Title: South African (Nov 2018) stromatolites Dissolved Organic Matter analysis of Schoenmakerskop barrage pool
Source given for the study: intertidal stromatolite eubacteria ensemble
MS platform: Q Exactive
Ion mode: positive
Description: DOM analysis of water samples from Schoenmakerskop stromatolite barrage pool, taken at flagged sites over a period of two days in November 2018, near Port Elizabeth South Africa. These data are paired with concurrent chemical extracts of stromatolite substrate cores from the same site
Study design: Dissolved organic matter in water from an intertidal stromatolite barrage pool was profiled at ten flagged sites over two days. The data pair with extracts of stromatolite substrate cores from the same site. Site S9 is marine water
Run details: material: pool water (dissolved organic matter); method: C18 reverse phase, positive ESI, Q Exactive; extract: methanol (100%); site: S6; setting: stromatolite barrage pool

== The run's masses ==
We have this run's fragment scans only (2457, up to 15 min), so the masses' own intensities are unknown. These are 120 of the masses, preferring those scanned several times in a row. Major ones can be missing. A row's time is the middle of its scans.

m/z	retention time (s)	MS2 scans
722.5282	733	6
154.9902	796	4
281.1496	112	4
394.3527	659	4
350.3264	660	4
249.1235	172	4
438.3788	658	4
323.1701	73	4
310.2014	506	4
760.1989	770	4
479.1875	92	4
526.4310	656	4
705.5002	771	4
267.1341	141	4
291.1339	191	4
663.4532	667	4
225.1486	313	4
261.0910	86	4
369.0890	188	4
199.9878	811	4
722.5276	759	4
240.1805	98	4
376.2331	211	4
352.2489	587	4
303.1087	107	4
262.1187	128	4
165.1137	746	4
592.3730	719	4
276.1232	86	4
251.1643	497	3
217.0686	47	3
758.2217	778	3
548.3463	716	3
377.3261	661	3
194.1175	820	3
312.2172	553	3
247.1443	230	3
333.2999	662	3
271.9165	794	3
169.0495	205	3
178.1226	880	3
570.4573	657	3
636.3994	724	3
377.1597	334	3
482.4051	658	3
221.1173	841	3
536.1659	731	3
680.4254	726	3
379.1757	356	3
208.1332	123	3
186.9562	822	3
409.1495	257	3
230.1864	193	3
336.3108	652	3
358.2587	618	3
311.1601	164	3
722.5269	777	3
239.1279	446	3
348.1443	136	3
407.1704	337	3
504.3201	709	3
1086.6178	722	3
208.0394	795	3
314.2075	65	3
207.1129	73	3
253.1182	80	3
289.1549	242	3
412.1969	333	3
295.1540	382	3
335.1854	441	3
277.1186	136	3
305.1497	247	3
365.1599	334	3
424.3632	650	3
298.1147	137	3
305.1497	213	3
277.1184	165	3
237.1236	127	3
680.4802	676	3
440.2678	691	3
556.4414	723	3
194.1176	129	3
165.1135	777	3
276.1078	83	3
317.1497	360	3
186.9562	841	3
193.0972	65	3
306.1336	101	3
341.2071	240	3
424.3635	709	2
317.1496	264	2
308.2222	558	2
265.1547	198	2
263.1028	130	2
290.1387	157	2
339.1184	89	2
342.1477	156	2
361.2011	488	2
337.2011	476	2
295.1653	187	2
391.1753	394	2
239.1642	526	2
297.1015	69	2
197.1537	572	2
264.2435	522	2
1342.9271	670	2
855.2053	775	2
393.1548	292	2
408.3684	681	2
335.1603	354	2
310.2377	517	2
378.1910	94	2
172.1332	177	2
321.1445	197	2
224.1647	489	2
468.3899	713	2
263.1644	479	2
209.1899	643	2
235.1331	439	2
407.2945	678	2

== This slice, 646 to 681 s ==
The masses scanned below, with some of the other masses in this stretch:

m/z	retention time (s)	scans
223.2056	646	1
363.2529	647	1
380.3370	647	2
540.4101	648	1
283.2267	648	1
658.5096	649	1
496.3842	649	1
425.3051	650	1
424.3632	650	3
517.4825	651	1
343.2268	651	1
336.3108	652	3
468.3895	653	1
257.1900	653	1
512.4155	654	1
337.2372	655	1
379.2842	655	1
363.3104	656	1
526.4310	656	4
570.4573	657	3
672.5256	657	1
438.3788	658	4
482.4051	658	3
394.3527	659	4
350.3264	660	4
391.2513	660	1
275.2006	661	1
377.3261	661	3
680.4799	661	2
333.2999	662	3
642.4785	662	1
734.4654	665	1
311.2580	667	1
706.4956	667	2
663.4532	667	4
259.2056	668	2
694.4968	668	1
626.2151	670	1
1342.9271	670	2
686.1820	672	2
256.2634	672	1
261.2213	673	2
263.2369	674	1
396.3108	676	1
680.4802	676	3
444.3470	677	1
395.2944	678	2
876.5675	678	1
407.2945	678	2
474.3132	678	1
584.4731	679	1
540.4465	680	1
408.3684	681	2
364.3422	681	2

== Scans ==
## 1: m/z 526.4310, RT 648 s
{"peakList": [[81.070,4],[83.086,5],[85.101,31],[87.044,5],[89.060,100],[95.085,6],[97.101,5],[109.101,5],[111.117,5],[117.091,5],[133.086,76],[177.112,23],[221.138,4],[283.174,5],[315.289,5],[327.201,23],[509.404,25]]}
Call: Ion C27H60NO8+, likely [M+NH4]+ of C27H56O8; structure open. Class: Organooxygen compounds.
Annotated peaks:
- 81.070 C6H9+
- 83.086 C6H11+
- 85.101 C6H13+
- 87.044 C4H7O2+
- 95.085 C7H11+
- 97.101 C7H13+
- 109.101 C8H13+
- 111.117 C8H15+
- 117.091 C6H13O2+
- 327.201 C14H31O8+
- 509.404 C27H57O8+
Candidates for C27H56O8 [M+NH4]+, with the chance of each:
- 0.19 CCCCCCCCCCCCCOCCOCCOCCOCCOCCOCCOCCO
- 0.10 CCCCCCCCCCCC(C)OCCOCCOCCOCCOCCOCCOCCO (in silico)
- 0.71 other

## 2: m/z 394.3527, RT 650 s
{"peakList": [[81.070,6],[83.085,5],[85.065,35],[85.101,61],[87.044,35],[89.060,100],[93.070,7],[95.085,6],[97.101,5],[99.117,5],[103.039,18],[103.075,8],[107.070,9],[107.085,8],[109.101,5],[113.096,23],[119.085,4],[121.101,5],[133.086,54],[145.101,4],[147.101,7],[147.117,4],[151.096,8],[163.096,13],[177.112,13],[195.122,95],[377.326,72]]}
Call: Ion C21H48NO5+, likely [M+NH4]+ of C21H44O5; structure open.
Annotated peaks:
- 81.070 C6H9+
- 83.085 C6H11+
- 85.065 C5H9O+
- 85.101 C6H13+
- 87.044 C4H7O2+
- 93.070 C7H9+
- 95.085 C7H11+
- 97.101 C7H13+
- 99.117 C7H15+
- 103.039 C4H7O3+
- 103.075 C5H11O2+
- 107.070 C4H11O3+
- 107.085 C8H11+
- 109.101 C8H13+
- 113.096 C7H13O+
- 119.085 C9H11+
- 145.101 C11H13+
- 147.101 C7H15O3+
- 147.117 C11H15+
- 151.096 C6H15O4+
- 163.096 C7H15O4+
- 195.122 C8H19O5+
- 377.326 C21H45O5+
Candidates for C21H44O5 [M+NH4]+, with the chance of each:
- 0.39 2-[2-[2-(2-tridecoxyethoxy)ethoxy]ethoxy]ethanol, CCCCCCCCCCCCCOCCOCCOCCOCCO
- 0.11 2-[2-[2-[2-(11-methyldodecoxy)ethoxy]ethoxy]ethoxy]ethanol, CC(C)CCCCCCCCCCOCCOCCOCCOCCO
- 0.03 CCCCCCCCCC(C)CCOCCOCCOCCOCCO (in silico)
- 0.47 other

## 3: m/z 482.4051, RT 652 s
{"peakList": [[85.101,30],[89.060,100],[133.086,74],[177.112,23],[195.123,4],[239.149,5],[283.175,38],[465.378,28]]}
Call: Ion C25H56NO7+, likely [M+NH4]+ of C25H52O7; structure open.
Annotated peaks:
- 85.101 C6H13+
- 195.123 C8H19O5+
- 239.149 C10H23O6+
- 283.175 C12H27O7+
- 465.378 C25H53O7+

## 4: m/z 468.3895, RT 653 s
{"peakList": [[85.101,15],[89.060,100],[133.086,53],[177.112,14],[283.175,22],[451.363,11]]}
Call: Ion C24H54NO7+, likely [M+NH4]+ of C24H50O7; structure open. Class: Organooxygen compounds.
Annotated peaks:
- 85.101 C6H13+
- 283.175 C12H27O7+
- 451.363 C24H51O7+
Candidates for C24H50O7 [M+NH4]+, with the chance of each:
- 0.23 Hexaethylene glycol monododecyl ether, CCCCCCCCCCCCOCCOCCOCCOCCOCCOCCO
- 0.05 CCCCCCCCCCC(C)OCCOCCOCCOCCOCCOCCO (in silico)
- 0.72 other

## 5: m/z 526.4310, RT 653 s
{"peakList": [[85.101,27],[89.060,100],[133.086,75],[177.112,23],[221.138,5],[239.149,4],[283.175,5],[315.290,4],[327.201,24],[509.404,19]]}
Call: Ion C27H60NO8+, likely [M+NH4]+ of C27H56O8; structure open. Class: Organooxygen compounds.
Annotated peaks:
- 85.101 C6H13+
- 239.149 C10H23O6+
- 283.175 C12H27O7+
- 327.201 C14H31O8+
- 509.404 C27H57O8+
Candidates for C27H56O8 [M+NH4]+, with the chance of each:
- 0.19 CCCCCCCCCCCCCOCCOCCOCCOCCOCCOCCOCCO
- 0.10 CCCCCCCCCCCC(C)OCCOCCOCCOCCOCCOCCOCCO (in silico)
- 0.71 other

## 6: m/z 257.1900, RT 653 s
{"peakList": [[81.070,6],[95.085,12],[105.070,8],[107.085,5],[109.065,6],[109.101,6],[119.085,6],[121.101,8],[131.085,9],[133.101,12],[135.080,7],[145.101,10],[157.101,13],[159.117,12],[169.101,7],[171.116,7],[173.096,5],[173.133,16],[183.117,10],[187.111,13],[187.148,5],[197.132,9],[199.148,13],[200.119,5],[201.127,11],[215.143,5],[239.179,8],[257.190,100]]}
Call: Ion formula C18H25O+; adduct and structure open. Class: Prenol lipids.
Annotated peaks:
- 81.070 C6H9+
- 95.085 C7H11+
- 105.070 C8H9+
- 107.085 C8H11+
- 109.065 C7H9O+
- 109.101 C8H13+
- 119.085 C9H11+
- 131.085 C10H11+
- 133.101 C10H13+
- 145.101 C11H13+
- 157.101 C12H13+
- 159.117 C12H15+
- 169.101 C13H13+
- 171.116 C13H15+
- 173.096 C12H13O+
- 173.133 C13H17+
- 183.117 C14H15+
- 187.111 C13H15O+
- 187.148 C14H19+
- 197.132 C15H17+
- 199.148 C15H19+
- 200.119 C14H16O+•
- 201.127 C14H17O+
- 215.143 C15H19O+
- 239.179 C18H23+
- 257.190 precursor

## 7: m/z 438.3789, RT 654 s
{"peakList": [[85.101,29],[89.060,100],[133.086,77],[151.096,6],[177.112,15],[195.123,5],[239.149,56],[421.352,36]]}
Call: Ion C23H52NO6+, likely [M+NH4]+ of C23H48O6; structure open. Class: Organooxygen compounds.
Annotated peaks:
- 85.101 C6H13+
- 151.096 C6H15O4+
- 195.123 C8H19O5+
- 239.149 C10H23O6+
- 421.352 C23H49O6+

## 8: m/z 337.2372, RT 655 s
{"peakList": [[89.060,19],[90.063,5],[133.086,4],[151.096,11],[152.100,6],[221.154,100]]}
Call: Ion C20H33O4+, likely [M+H]+ of C20H32O4; structure open.
Annotated peaks:
- 151.096 C6H15O4+
- 221.154 C14H21O2+

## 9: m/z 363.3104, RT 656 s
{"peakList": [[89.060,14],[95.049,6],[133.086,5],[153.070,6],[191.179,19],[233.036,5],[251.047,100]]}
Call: Ion formula C20H43O5+; adduct and structure open. Some main peaks are unassigned, so the spectrum may be mixed.

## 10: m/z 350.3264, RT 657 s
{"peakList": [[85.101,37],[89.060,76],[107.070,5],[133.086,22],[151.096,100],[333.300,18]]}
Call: [M+NH4]+ of C19H40O4; a weak lead is 2-[2-(2-tridecoxyethoxy)ethoxy]ethanol, CCCCCCCCCCCCCOCCOCCOCCO or something close to it.
Annotated peaks:
- 85.101 C6H13+
- 107.070 C4H11O3+
- 151.096 C6H15O4+
- 333.300 C19H41O4+

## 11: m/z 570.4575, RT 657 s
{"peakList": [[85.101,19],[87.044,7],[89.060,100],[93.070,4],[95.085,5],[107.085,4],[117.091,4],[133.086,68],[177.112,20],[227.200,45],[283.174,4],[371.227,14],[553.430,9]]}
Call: Ion C29H64NO9+, likely [M+NH4]+ of C29H60O9; structure open.
Annotated peaks:
- 85.101 C6H13+
- 87.044 C4H7O2+
- 89.060 C4H9O2+
- 93.070 C7H9+
- 95.085 C7H11+
- 107.085 C8H11+
- 117.091 C6H13O2+
- 133.086 C6H13O3+
- 177.112 C8H17O4+
- 227.200 C14H27O2+
- 371.227 C16H35O9+
- 553.430 C29H61O9+

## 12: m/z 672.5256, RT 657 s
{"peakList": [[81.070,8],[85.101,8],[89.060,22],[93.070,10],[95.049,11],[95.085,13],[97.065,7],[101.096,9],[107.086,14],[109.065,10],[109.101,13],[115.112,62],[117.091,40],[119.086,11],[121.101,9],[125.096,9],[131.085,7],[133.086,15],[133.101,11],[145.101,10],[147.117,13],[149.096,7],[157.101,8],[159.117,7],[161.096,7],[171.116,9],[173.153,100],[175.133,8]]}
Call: Ion C34H74NO11+, likely [M+NH4]+ of C34H70O11; structure open. Class: Organooxygen compounds.
Annotated peaks:
- 81.070 C6H9+
- 85.101 C6H13+
- 89.060 C4H9O2+
- 93.070 C7H9+
- 95.049 C6H7O+
- 95.085 C7H11+
- 97.065 C6H9O+
- 101.096 C6H13O+
- 107.086 C8H11+
- 109.065 C7H9O+
- 109.101 C8H13+
- 115.112 C7H15O+
- 117.091 C6H13O2+
- 119.086 C9H11+
- 125.096 C8H13O+
- 131.085 C10H11+
- 133.086 C6H13O3+
- 133.101 C10H13+
- 145.101 C11H13+
- 147.117 C11H15+
- 149.096 C10H13O+
- 157.101 C12H13+
- 159.117 C12H15+
- 161.096 C11H13O+
- 171.116 C13H15+
- 173.153 C10H21O2+
- 175.133 C9H19O3+
Candidates for C34H70O11 [M+NH4]+, with the chance of each:
- 0.15 CCCCOC(C)COC(C)COC(C)COC(C)COC(C)COC(C)COC(C)COC(C)COC(C)COC(C)CO
- 0.12 CCCCOCC(C)OCC(C)OCC(C)OCC(C)OCC(C)OCC(C)OCC(C)OCC(C)OCC(C)OCC(C)O (in silico)
- 0.73 other

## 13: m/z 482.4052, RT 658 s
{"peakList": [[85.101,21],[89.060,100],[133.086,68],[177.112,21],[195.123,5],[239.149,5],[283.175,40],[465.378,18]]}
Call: Ion C25H56NO7+, likely [M+NH4]+ of C25H52O7; structure open. Class: Organooxygen compounds.
Annotated peaks:
- 85.101 C6H13+
- 195.123 C8H19O5+
- 239.149 C10H23O6+
- 283.175 C12H27O7+
- 465.378 C25H53O7+
Candidates for C25H52O7 [M+NH4]+, with the chance of each:
- 0.28 CCCCCCCCCCCCCOCCOCCOCCOCCOCCOCCO
- 0.06 CCCCCCCCCCCC(C)OCCOCCOCCOCCOCCOCCO (in silico)
- 0.66 other

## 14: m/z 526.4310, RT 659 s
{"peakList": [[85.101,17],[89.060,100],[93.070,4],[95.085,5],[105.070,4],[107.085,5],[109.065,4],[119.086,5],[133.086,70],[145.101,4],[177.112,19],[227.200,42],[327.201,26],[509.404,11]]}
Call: Ion C27H60NO8+, likely [M+NH4]+ of C27H56O8; structure open. Class: Organooxygen compounds.
Annotated peaks:
- 85.101 C6H13+
- 93.070 C7H9+
- 95.085 C7H11+
- 105.070 C8H9+
- 107.085 C8H11+
- 109.065 C7H9O+
- 119.086 C9H11+
- 145.101 C11H13+
- 227.200 C14H27O2+
- 327.201 C14H31O8+
- 509.404 C27H57O8+
Candidates for C27H56O8 [M+NH4]+, with the chance of each:
- 0.45 CCCCCCCCCCCCCOCCOCCOCCOCCOCCOCCOCCO
- 0.06 CC(C)CCCCCCCCCCOCCOCCOCCOCCOCCOCCOCCO
- 0.49 other

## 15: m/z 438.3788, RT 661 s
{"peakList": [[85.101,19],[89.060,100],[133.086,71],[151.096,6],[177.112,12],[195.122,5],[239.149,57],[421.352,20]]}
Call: Ion C23H52NO6+, likely [M+NH4]+ of C23H48O6; structure open. Class: Organooxygen compounds.
Annotated peaks:
- 85.101 C6H13+
- 151.096 C6H15O4+
- 195.122 C8H19O5+
- 239.149 C10H23O6+
- 421.352 C23H49O6+

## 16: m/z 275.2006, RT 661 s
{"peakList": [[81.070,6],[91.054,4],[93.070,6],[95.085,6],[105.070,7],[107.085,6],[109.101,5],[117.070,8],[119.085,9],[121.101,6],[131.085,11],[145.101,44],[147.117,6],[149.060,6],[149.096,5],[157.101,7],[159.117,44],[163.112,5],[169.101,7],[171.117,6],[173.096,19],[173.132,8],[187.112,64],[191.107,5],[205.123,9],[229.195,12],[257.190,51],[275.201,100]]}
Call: Ion formula C18H27O2+; adduct and structure open.
Annotated peaks:
- 81.070 C6H9+
- 91.054 C7H7+
- 93.070 C7H9+
- 95.085 C7H11+
- 105.070 C8H9+
- 107.085 C8H11+
- 109.101 C8H13+
- 117.070 C9H9+
- 119.085 C9H11+
- 131.085 C10H11+
- 145.101 C11H13+
- 147.117 C11H15+
- 149.060 C9H9O2+
- 149.096 C10H13O+
- 157.101 C12H13+
- 159.117 C12H15+
- 163.112 C11H15O+
- 171.117 C13H15+
- 173.096 C12H13O+
- 173.132 C13H17+
- 187.112 C13H15O+
- 191.107 C12H15O2+
- 205.123 C13H17O2+
- 229.195 C17H25+
- 257.190 C18H25O+
- 275.201 precursor

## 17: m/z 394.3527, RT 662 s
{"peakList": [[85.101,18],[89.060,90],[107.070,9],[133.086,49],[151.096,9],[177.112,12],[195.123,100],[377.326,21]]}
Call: Ion C21H48NO5+, likely [M+NH4]+ of C21H44O5; structure open.
Annotated peaks:
- 85.101 C6H13+
- 107.070 C4H11O3+
- 151.096 C6H15O4+
- 195.123 C8H19O5+
- 377.326 C21H45O5+
Candidates for C21H44O5 [M+NH4]+, with the chance of each:
- 0.13 2-[2-[2-(2-tridecoxyethoxy)ethoxy]ethoxy]ethanol, CCCCCCCCCCCCCOCCOCCOCCOCCO
- 0.06 2-[2-[2-(2-tridecan-7-yloxyethoxy)ethoxy]ethoxy]ethanol, CCCCCCC(CCCCCC)OCCOCCOCCOCCO
- 0.04 CCCCCCCCCCCC(C)OCCOCCOCCOCCO (in silico)
- 0.77 other

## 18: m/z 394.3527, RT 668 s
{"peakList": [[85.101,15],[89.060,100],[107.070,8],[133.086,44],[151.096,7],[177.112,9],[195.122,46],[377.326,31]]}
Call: Ion C21H48NO5+, likely [M+NH4]+ of C21H44O5; structure open.
Annotated peaks:
- 85.101 C6H13+
- 107.070 C4H11O3+
- 151.096 C6H15O4+
- 195.122 C8H19O5+
- 377.326 C21H45O5+
Candidates for C21H44O5 [M+NH4]+, with the chance of each:
- 0.13 2-[2-[2-(2-tridecoxyethoxy)ethoxy]ethoxy]ethanol, CCCCCCCCCCCCCOCCOCCOCCOCCO
- 0.06 2-[2-[2-(2-tridecan-7-yloxyethoxy)ethoxy]ethoxy]ethanol, CCCCCCC(CCCCCC)OCCOCCOCCOCCO
- 0.04 CCCCCCCCCCCC(C)OCCOCCOCCOCCO (in silico)
- 0.77 other

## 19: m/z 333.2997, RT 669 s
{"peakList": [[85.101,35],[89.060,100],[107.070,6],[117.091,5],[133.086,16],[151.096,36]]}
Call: Elutes with scan 10, and the two masses fit one molecule, C19H40O4, as [M+NH4]+ there and [M+H]+ here. That would make the ion C19H41O4+.
Annotated peaks:
- 85.101 C6H13+
- 107.070 C4H11O3+
- 117.091 C6H13O2+
- 151.096 C6H15O4+

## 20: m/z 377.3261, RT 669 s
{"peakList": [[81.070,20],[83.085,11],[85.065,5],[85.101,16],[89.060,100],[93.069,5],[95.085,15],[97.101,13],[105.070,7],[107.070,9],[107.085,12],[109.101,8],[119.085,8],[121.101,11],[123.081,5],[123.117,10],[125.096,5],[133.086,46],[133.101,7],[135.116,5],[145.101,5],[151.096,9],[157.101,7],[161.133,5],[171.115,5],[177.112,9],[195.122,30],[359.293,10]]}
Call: This mass peaks at the same time as that of scan 2, and the two masses fit one molecule, C21H44O5, as [M+NH4]+ there and [M+H]+ here. [M+H]+ of C21H44O5; a weak lead is 2-[2-[2-(2-tridecoxyethoxy)ethoxy]ethoxy]ethanol, CCCCCCCCCCCCCOCCOCCOCCOCCO or something close to it. Class: Organooxygen compounds.
Annotated peaks:
- 81.070 C6H9+
- 83.085 C6H11+
- 85.065 C5H9O+
- 85.101 C6H13+
- 93.069 C7H9+
- 95.085 C7H11+
- 97.101 C7H13+
- 105.070 C8H9+
- 107.070 C4H11O3+
- 107.085 C8H11+
- 109.101 C8H13+
- 119.085 C9H11+
- 123.117 C9H15+
- 125.096 C8H13O+
- 133.101 C10H13+
- 135.116 C10H15+
- 145.101 C11H13+
- 151.096 C6H15O4+
- 161.133 C12H17+
- 195.122 C8H19O5+

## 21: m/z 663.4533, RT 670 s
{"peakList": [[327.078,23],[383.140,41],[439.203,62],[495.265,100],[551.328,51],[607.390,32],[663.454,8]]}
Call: Putatively Tris(2,4-di-tert-butylphenyl)phosphate (C42H63O4P, [M+H]+): CC(C)(C)c1ccc(OP(=O)(Oc2ccc(C(C)(C)C)cc2C(C)(C)C)Oc2ccc(C(C)(C)C)cc2C(C)(C)C)c(C(C)(C)C)c1. Class: Organic phosphoric acids and derivatives.
Annotated peaks:
- 383.140 C22H24O4P+
- 439.203 C26H32O4P+
- 495.265 C30H40O4P+
- 551.328 C34H48O4P+
- 607.390 C38H56O4P+
- 663.454 precursor

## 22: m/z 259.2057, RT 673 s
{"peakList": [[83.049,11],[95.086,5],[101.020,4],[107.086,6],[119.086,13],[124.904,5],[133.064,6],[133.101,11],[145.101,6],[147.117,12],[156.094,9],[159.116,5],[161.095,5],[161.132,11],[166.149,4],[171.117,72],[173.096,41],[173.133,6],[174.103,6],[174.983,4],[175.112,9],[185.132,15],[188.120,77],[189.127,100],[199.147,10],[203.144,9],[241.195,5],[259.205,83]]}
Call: Ion formula C18H27O+; adduct and structure open.
Annotated peaks:
- 83.049 C5H7O+
- 95.086 C7H11+
- 107.086 C8H11+
- 119.086 C9H11+
- 133.064 C9H9O+
- 133.101 C10H13+
- 145.101 C11H13+
- 147.117 C11H15+
- 159.116 C12H15+
- 161.132 C12H17+
- 171.117 C13H15+
- 173.096 C12H13O+
- 173.133 C13H17+
- 175.112 C12H15O+
- 185.132 C14H17+
- 188.120 C13H16O+•
- 189.127 C13H17O+
- 199.147 C15H19+
- 203.144 C14H19O+
- 241.195 C18H25+
- 259.205 precursor

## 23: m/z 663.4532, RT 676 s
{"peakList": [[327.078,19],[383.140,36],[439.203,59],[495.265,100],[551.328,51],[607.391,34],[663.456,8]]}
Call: C42H63O4P, seen as [M+H]+. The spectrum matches Tris(2,4-di-tert-butylphenyl)phosphate, CC(C)(C)c1ccc(OP(=O)(Oc2ccc(C(C)(C)C)cc2C(C)(C)C)Oc2ccc(C(C)(C)C)cc2C(C)(C)C)c(C(C)(C)C)c1 (MSI level 2). Compound class: Organic phosphoric acids and derivatives.
Annotated peaks:
- 383.140 C22H24O4P+
- 439.203 C26H32O4P+
- 495.265 C30H40O4P+
- 551.328 C34H48O4P+
- 607.391 C38H56O4P+
- 663.456 precursor

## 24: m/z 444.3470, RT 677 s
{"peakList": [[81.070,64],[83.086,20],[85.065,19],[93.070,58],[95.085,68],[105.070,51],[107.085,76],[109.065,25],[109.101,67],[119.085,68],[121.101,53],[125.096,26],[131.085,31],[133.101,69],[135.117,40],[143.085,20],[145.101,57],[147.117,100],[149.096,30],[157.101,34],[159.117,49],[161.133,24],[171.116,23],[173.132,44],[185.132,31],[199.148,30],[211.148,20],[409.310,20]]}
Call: Ion formula C28H46NO3+; adduct and structure open.
Annotated peaks:
- 81.070 C6H9+
- 83.086 C6H11+
- 85.065 C5H9O+
- 93.070 C7H9+
- 95.085 C7H11+
- 105.070 C8H9+
- 107.085 C8H11+
- 109.065 C7H9O+
- 109.101 C8H13+
- 119.085 C9H11+
- 125.096 C8H13O+
- 131.085 C10H11+
- 133.101 C10H13+
- 135.117 C10H15+
- 143.085 C11H11+
- 145.101 C11H13+
- 147.117 C11H15+
- 149.096 C10H13O+
- 157.101 C12H13+
- 159.117 C12H15+
- 161.133 C12H17+
- 171.116 C13H15+
- 173.132 C13H17+
- 185.132 C14H17+
- 199.148 C15H19+
- 211.148 C16H19+
- 409.310 C28H41O2+

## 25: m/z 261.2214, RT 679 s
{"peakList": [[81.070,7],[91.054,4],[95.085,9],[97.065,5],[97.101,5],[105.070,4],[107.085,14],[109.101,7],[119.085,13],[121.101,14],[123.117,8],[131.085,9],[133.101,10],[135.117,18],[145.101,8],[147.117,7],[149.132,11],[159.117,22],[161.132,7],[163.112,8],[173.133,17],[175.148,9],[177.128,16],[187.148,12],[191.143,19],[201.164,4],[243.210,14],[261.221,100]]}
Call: Ion formula C18H29O+; adduct and structure open.
Annotated peaks:
- 81.070 C6H9+
- 91.054 C7H7+
- 95.085 C7H11+
- 97.065 C6H9O+
- 97.101 C7H13+
- 105.070 C8H9+
- 107.085 C8H11+
- 109.101 C8H13+
- 119.085 C9H11+
- 123.117 C9H15+
- 131.085 C10H11+
- 133.101 C10H13+
- 135.117 C10H15+
- 145.101 C11H13+
- 147.117 C11H15+
- 149.132 C11H17+
- 159.117 C12H15+
- 161.132 C12H17+
- 163.112 C11H15O+
- 173.133 C13H17+
- 175.148 C13H19+
- 177.128 C12H17O+
- 187.148 C14H19+
- 191.143 C13H19O+
- 201.164 C15H21+
- 243.210 C18H27+
- 261.221 precursor

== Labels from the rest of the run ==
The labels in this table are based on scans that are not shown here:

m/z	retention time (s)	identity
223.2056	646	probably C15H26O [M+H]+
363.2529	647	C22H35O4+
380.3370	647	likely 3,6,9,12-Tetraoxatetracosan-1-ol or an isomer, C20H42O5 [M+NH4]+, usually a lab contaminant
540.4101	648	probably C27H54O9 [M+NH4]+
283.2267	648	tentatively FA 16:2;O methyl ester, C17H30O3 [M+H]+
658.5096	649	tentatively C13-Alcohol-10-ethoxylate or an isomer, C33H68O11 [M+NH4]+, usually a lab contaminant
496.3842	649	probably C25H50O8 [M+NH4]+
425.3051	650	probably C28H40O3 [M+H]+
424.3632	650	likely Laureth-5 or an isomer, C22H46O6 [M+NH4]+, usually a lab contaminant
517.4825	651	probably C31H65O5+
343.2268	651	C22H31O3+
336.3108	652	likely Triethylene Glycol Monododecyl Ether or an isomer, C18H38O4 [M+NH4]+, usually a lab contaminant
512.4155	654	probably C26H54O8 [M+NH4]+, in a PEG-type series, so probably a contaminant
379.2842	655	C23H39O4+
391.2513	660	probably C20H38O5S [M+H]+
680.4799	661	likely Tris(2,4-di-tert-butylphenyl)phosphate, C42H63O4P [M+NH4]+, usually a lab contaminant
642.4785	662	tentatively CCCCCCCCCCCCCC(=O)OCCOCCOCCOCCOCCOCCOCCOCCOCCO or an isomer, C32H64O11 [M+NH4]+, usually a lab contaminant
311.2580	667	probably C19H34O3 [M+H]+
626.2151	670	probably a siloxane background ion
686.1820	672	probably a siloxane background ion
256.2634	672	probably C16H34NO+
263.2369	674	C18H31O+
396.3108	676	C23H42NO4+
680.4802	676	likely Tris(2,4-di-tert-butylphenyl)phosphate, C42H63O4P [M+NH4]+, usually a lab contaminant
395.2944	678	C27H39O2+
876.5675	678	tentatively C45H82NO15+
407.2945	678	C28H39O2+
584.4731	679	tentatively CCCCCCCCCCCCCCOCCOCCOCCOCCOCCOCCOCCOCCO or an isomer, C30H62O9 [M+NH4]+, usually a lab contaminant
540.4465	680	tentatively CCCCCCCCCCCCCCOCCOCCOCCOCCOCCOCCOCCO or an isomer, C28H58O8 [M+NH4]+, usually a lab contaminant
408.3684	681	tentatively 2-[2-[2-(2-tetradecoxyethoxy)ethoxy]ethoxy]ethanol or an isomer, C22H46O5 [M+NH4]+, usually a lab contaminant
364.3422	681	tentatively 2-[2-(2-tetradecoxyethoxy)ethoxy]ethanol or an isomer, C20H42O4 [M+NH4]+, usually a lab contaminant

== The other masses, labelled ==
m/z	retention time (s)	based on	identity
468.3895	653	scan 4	probably C24H50O7 [M+NH4]+, in a PEG-type series, so probably a contaminant
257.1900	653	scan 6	C18H25O+
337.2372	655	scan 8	probably C20H32O4 [M+H]+
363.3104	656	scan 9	probably C20H43O5+ (the spectrum may be mixed)
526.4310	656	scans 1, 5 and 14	probably C27H56O8 [M+NH4]+, in a PEG-type series, so probably a contaminant
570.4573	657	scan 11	probably C29H60O9 [M+NH4]+, in a PEG-type series, so probably a contaminant
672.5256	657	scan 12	probably C34H70O11 [M+NH4]+
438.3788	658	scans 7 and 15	probably C23H48O6 [M+NH4]+, in a PEG-type series, so probably a contaminant
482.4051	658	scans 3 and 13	probably C25H52O7 [M+NH4]+, in a PEG-type series, so probably a contaminant
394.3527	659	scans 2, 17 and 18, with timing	probably [M+NH4]+ of the molecule that gives 377.3261 (C21H44O5), usually a lab contaminant
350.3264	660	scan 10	tentatively 2-[2-(2-tridecoxyethoxy)ethoxy]ethanol or an isomer, C19H40O4 [M+NH4]+, usually a lab contaminant
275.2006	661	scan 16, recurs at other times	C18H27O2+ (perhaps background, or a peak's tail)
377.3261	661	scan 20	tentatively 2-[2-[2-(2-tridecoxyethoxy)ethoxy]ethoxy]ethanol or an isomer, C21H44O5 [M+H]+, usually a lab contaminant
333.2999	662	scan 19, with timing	probably [M+H]+ of the molecule that gives 350.3264 (tentatively 2-[2-(2-tridecoxyethoxy)ethoxy]ethanol or an isomer), usually a lab contaminant
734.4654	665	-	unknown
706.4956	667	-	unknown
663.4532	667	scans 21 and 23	putatively Tris(2,4-di-tert-butylphenyl)phosphate, C42H63O4P [M+H]+, usually a lab contaminant
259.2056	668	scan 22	C18H27O+
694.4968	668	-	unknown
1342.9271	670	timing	probably [2M+NH4]+ of the molecule that gives 663.4532 (putatively Tris(2,4-di-tert-butylphenyl)phosphate), usually a lab contaminant
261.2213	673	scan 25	C18H29O+
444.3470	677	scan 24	C28H46NO3+
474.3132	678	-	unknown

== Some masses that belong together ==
- At 660 s, 2 masses probably come from one molecule, tentatively 2-[2-(2-tridecoxyethoxy)ethoxy]ethanol or an isomer (C19H40O4), usually a lab contaminant: 350.3264 [M+NH4]+ and 333.2999 [M+H]+.
- At 661 s, 2 masses probably come from one molecule, tentatively 2-[2-[2-(2-tridecoxyethoxy)ethoxy]ethoxy]ethanol or an isomer (C21H44O5), usually a lab contaminant: 377.3261 [M+H]+ and 394.3527 [M+NH4]+.
- At 667 s, 2 masses probably come from one molecule, putatively Tris(2,4-di-tert-butylphenyl)phosphate (C42H63O4P), usually a lab contaminant: 663.4532 [M+H]+ and 1342.9271 [2M+NH4]+.